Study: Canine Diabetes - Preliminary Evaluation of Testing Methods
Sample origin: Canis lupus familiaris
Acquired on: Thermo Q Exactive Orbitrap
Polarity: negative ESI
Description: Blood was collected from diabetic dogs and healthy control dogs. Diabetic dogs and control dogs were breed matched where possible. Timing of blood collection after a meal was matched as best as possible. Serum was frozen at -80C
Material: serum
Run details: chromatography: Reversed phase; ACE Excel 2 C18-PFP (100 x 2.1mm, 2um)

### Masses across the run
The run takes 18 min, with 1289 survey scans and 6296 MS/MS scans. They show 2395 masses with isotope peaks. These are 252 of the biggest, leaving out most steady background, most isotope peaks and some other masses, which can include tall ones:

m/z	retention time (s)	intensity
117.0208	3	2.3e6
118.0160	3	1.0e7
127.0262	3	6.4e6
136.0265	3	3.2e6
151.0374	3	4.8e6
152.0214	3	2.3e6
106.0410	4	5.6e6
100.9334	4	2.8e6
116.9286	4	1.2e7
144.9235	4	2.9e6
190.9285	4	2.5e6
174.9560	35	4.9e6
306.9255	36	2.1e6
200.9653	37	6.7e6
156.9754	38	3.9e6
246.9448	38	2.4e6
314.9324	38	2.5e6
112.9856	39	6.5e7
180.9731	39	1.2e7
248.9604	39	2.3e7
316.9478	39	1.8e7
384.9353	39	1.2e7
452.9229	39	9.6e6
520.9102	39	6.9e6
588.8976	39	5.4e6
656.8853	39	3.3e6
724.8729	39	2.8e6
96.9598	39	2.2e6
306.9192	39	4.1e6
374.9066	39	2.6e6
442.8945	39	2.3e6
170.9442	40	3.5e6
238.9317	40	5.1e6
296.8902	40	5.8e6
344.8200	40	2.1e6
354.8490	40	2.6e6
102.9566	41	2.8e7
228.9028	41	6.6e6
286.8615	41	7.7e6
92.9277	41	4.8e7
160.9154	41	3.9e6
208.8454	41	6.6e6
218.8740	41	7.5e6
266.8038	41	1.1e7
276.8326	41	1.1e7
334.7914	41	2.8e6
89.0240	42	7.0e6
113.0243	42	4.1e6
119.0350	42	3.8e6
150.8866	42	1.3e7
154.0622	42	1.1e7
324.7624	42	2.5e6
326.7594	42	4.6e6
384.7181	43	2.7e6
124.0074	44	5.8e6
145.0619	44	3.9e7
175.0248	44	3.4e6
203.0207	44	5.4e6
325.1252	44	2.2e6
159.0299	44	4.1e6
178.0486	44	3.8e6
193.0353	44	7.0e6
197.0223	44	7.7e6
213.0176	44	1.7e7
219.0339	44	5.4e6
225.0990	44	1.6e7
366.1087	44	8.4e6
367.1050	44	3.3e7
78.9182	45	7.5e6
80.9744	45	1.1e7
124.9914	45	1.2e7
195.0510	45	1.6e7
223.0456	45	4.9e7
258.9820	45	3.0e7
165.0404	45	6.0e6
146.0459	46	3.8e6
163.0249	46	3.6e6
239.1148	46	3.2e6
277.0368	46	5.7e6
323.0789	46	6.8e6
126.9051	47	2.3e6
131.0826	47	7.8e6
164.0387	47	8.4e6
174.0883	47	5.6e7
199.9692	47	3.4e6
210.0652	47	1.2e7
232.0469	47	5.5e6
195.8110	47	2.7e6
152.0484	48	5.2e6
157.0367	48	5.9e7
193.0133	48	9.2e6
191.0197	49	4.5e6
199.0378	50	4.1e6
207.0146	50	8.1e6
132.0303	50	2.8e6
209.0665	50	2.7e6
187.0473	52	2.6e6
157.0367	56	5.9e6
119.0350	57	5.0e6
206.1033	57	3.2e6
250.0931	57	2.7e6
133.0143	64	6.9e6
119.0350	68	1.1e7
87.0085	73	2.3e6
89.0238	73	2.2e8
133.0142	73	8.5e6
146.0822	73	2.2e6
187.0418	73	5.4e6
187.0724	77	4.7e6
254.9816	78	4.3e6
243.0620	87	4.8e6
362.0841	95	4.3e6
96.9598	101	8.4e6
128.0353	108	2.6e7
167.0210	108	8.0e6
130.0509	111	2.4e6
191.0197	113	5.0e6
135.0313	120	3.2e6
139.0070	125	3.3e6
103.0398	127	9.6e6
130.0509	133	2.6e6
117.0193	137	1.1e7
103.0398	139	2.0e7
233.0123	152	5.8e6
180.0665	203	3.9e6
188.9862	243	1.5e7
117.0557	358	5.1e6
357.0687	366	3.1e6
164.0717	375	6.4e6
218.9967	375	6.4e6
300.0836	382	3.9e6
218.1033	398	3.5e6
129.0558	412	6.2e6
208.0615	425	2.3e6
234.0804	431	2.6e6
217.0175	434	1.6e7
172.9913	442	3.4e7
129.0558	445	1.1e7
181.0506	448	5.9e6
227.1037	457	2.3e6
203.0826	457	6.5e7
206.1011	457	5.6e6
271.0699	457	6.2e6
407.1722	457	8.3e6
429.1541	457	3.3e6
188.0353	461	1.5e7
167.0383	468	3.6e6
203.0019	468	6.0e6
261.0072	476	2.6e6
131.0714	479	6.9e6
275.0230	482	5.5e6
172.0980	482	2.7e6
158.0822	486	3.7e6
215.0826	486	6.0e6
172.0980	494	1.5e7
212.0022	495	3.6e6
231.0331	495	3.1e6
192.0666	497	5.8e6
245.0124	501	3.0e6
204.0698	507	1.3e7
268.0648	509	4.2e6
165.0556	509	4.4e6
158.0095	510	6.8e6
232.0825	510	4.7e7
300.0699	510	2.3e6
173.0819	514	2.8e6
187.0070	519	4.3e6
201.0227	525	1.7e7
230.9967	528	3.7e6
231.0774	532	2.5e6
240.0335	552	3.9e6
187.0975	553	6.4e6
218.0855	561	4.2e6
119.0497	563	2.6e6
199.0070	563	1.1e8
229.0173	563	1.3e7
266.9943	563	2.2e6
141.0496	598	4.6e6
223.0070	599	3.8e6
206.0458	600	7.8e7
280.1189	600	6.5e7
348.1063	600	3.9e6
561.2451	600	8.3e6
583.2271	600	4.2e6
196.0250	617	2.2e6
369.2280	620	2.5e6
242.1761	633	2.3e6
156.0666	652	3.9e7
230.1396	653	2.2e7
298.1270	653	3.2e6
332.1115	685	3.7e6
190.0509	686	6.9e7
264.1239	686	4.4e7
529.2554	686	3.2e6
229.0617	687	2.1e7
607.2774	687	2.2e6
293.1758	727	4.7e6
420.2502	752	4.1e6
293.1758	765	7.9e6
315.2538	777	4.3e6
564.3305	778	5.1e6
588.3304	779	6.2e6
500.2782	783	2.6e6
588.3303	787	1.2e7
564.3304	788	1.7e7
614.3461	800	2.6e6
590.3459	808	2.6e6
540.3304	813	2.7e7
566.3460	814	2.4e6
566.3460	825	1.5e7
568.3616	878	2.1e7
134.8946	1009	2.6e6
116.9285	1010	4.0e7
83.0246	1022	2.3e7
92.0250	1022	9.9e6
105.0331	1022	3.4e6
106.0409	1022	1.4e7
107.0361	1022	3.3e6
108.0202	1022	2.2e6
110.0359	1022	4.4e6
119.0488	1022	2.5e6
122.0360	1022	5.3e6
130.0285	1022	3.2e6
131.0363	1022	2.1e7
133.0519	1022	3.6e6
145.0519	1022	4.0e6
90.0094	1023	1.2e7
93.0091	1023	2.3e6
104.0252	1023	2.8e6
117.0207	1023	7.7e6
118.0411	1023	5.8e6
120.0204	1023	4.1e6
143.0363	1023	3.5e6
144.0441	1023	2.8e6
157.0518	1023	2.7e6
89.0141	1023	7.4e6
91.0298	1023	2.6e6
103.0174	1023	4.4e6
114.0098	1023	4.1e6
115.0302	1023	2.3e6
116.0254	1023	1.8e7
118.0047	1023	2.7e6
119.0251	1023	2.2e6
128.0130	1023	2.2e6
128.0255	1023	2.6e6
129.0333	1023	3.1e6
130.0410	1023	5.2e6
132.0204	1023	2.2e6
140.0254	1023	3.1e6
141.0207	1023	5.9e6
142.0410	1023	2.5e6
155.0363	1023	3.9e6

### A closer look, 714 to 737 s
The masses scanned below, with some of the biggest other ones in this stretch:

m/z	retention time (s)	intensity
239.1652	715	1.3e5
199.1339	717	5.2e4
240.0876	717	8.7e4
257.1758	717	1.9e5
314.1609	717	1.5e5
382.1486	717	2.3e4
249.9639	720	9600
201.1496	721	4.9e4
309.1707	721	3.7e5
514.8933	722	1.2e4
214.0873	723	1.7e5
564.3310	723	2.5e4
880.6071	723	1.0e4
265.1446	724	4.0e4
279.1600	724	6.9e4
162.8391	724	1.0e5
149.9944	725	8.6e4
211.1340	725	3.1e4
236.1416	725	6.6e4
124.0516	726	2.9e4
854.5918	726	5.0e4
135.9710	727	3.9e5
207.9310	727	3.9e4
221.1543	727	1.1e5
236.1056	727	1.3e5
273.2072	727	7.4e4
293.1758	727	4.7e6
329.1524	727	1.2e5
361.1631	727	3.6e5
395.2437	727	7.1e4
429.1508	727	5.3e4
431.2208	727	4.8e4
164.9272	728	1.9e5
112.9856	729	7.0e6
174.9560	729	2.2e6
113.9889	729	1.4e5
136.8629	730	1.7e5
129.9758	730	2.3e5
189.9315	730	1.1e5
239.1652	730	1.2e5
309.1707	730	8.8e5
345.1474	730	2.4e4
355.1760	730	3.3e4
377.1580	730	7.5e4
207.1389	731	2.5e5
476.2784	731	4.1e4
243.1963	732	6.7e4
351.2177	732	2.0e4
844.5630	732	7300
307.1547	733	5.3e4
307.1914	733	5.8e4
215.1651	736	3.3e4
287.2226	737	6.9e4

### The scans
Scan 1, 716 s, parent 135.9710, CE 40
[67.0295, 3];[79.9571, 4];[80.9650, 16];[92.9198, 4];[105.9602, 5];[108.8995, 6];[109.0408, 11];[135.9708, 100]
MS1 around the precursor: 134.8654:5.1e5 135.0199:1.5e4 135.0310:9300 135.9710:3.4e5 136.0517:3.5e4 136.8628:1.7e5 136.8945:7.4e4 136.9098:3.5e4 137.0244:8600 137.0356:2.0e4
Ion C2H2NO4S-, likely [M-H]- of C2H3NO4S; structure open.

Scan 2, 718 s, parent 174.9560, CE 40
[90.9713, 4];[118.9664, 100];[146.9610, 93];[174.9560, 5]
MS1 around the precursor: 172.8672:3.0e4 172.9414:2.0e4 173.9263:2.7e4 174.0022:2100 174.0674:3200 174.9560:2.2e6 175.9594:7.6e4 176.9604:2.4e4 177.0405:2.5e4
Reads as calcium adduct ion (CaC3H3O6-).

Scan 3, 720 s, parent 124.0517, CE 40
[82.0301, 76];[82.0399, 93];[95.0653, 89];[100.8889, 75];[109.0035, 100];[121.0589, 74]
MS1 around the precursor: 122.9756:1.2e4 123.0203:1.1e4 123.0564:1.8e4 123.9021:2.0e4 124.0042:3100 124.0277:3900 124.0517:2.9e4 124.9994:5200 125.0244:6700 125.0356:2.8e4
Composition C5H6N3O-; not identified further. A better scan would help confirm this. Much of the strong signal is not assigned to this ion. The spectrum may be mixed.

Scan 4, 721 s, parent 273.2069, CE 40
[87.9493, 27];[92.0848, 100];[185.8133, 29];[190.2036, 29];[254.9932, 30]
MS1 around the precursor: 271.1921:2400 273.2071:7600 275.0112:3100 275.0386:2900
Ion formula probably C15H29O4-. Much of the strong signal is not assigned to this ion.

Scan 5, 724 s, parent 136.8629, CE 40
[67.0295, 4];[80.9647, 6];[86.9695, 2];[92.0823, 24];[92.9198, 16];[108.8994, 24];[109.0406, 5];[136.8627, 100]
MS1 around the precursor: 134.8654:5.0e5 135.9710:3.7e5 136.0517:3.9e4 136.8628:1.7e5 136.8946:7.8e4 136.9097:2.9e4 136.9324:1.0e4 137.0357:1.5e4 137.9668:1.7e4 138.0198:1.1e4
Reads as inorganic or metal-containing ion.

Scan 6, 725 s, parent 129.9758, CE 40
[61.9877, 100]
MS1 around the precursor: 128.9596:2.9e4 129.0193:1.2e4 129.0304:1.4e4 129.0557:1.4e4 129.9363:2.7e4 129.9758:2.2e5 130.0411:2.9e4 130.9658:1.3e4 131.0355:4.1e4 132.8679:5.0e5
Reads as inorganic or metal-containing ion. A better scan would help confirm this.

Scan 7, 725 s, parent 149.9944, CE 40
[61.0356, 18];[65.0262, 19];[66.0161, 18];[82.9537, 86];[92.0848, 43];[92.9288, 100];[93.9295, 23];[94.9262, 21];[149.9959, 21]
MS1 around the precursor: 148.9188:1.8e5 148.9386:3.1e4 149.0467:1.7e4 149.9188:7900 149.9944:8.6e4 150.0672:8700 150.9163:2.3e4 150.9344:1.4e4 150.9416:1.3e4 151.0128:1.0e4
Reads as inorganic or metal-containing ion.

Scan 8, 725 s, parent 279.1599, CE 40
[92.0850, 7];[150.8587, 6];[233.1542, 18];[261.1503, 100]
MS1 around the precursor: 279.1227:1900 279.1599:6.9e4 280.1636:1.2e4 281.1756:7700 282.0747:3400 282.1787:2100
Composition C16H23O4-; not identified further.
Assigned peaks:
- m/z 261.1503 C16H21O3- loss of H2O
- m/z 233.1542 C15H21O2- loss of CH2O2

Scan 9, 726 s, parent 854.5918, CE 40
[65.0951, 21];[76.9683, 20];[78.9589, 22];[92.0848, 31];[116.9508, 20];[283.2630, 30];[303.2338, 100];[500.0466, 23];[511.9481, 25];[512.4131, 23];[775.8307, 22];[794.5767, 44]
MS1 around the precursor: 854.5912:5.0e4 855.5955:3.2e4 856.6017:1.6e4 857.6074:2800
[M+HCOO]- of PC 38:4, C46H84NO8P.

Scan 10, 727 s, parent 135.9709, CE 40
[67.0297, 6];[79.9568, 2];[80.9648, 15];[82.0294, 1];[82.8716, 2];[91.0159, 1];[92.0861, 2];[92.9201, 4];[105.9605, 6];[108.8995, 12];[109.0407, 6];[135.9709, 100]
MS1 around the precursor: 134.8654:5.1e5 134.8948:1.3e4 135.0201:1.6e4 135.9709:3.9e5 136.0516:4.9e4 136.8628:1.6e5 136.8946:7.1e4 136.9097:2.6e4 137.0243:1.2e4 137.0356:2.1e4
Ion C2H2NO4S-, likely [M-H]- of C2H3NO4S; structure open.

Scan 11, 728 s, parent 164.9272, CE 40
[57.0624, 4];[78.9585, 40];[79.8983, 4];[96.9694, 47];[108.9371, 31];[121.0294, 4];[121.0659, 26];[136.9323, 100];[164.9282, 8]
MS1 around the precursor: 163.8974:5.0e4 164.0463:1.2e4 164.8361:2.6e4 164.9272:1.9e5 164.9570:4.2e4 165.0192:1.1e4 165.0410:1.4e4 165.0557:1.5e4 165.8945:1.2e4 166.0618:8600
Reads as inorganic or metal-containing ion.

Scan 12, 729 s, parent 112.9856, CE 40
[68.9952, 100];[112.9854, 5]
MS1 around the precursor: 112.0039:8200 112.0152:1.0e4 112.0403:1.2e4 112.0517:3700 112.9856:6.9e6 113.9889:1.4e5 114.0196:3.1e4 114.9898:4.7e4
Likely Trifluoroacetic acid, O=C(O)C(F)(F)F (C2HF3O2, [M-H]-). Likely class: Carboxylic acids and derivatives.
Assigned peaks:
- m/z 112.9854 precursor
- m/z 68.9952 CF3- loss of CO2
Ranked candidates for C2HF3O2 [M-H]-:
- 81% Trifluoroacetic acid, O=C(O)C(F)(F)F
- 19% something else

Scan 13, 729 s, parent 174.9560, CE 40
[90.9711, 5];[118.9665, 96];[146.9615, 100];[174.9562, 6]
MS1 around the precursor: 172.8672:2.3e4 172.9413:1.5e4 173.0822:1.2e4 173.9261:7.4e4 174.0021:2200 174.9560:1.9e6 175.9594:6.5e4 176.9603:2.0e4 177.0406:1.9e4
Reads as calcium adduct ion (CaC3H3O6-).

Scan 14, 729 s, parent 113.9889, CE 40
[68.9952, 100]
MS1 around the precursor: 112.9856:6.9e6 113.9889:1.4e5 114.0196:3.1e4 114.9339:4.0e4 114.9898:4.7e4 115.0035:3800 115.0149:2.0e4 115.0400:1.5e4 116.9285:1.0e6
Likely Trifluoroacetic acid, O=C(O)C(F)(F)F (C2HF3O2, [M-H]-). Likely class: Carboxylic acids and derivatives. What was isolated is the M+1 isotope of that ion.

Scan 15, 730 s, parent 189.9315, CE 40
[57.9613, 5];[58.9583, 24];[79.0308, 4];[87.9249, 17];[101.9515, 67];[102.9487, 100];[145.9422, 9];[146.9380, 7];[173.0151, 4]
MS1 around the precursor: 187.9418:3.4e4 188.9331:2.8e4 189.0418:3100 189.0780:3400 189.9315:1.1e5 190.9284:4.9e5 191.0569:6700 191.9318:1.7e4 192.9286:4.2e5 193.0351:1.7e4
Reads as inorganic or metal-containing ion.

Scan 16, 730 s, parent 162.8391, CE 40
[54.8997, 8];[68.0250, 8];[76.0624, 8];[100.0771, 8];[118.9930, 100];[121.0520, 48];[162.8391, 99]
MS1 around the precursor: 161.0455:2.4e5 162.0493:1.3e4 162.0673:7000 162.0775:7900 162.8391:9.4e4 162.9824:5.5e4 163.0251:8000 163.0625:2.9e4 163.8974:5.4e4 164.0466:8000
No confident formula. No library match. The spectrum may be mixed.

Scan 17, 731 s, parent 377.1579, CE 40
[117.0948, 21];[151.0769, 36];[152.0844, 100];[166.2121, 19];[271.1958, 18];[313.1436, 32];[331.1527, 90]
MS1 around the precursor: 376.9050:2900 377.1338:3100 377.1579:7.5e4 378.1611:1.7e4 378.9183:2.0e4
Composition C18H26NaO7-; not identified further. Another ion of the same compound would help confirm this.
Assigned peaks:
- m/z 331.1527 C17H24NaO5- loss of CH2O2
- m/z 152.0844 C9H12O2-•
- m/z 151.0769 C9H11O2-

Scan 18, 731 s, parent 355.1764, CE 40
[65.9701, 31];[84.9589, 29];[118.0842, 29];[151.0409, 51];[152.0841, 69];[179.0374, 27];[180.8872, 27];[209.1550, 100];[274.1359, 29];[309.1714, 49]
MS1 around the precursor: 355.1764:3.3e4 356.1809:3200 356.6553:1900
Ion formula probably C18H27O7-.
Assigned peaks:
- m/z 309.1714 C17H25O5- loss of CH2O2
- m/z 209.1550 C13H21O2- loss of C5H6O5
- m/z 152.0841 C9H12O2-•
- m/z 151.0409 C8H7O3-

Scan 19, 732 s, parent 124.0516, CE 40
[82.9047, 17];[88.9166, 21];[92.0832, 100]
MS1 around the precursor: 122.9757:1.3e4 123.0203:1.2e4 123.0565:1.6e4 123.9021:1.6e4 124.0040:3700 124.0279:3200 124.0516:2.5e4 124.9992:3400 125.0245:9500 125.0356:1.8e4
Ion formula probably C5H6N3O-. Much of the strong signal is not assigned to this ion. The spectrum may be mixed.

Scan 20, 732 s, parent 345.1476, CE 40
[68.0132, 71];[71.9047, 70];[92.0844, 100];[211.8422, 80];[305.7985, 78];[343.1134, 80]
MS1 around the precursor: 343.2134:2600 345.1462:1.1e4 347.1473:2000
Comes out with scan 18, and the two masses fit one molecule, C17H26O5, as [M+HCOO]- there and [M+Cl]- here. That would make the ion C17H26ClO5-.

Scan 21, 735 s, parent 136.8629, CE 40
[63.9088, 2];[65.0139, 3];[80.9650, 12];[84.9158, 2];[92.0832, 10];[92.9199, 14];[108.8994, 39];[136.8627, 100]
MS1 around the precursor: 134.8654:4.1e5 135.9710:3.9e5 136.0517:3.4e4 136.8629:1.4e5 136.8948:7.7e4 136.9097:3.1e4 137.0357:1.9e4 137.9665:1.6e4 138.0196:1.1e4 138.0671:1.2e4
Reads as inorganic or metal-containing ion. The spectrum may be mixed.

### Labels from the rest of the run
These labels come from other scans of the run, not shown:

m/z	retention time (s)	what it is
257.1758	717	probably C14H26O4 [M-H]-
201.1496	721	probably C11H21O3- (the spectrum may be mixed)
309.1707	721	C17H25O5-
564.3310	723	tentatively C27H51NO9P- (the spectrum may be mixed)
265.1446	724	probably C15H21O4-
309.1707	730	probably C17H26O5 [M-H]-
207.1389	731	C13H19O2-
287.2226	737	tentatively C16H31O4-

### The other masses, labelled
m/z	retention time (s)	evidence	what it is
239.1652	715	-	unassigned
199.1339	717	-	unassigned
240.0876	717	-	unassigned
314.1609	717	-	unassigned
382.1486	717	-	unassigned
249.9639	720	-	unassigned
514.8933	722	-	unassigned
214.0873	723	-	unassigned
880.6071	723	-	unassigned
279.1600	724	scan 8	C16H23O4-
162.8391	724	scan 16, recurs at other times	unassigned (perhaps background, or a peak's tail)
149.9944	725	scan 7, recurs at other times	probably an inorganic or metal-containing ion (perhaps background, or a peak's tail)
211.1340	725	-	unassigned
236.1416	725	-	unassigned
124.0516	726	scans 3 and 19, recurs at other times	probably C5H6N3O- (the spectrum may be mixed) (perhaps background, or a peak's tail)
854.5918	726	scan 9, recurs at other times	likely PC 38:4, C46H84NO8P [M+HCOO]- (perhaps background, or a peak's tail)
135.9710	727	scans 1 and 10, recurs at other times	probably C2H3NO4S [M-H]- (perhaps background, or a peak's tail)
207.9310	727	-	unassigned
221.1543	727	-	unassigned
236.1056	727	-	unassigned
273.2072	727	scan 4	tentatively C15H29O4- (the spectrum may be mixed)
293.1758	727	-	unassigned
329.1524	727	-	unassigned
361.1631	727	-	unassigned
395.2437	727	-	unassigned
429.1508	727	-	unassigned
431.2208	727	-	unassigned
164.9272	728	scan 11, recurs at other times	probably an inorganic or metal-containing ion (perhaps background, or a peak's tail)
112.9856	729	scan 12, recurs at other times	likely Trifluoroacetic acid, C2HF3O2 [M-H]-, usually a lab contaminant (perhaps background, or a peak's tail)
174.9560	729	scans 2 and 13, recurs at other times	probably a calcium adduct ion (perhaps background, or a peak's tail)
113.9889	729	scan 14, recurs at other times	perhaps an isotope peak of C2F3O2- (perhaps background, or a peak's tail)
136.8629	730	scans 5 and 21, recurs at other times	probably an inorganic or metal-containing ion (perhaps background, or a peak's tail)
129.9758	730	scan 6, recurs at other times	probably an inorganic or metal-containing ion (perhaps background, or a peak's tail)
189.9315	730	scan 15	probably an inorganic or metal-containing ion
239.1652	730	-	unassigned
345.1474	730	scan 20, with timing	probably [M+Cl]- of the molecule that gives 309.1707 (C17H26O5)
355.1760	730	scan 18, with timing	probably [M+HCOO]- of the molecule that gives 309.1707 (C17H26O5)
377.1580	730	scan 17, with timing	probably [M-H+HCOONa]- of the molecule that gives 309.1707 (C17H26O5)
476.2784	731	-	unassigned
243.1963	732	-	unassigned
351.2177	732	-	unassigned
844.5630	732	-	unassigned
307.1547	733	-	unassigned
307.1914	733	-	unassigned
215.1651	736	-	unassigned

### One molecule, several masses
- At 730 s, 4 masses probably come from one molecule, C17H26O5: 309.1707 [M-H]-, 355.1760 [M+HCOO]-, 345.1474 [M+Cl]- and 377.1580 [M-H+HCOONa]-.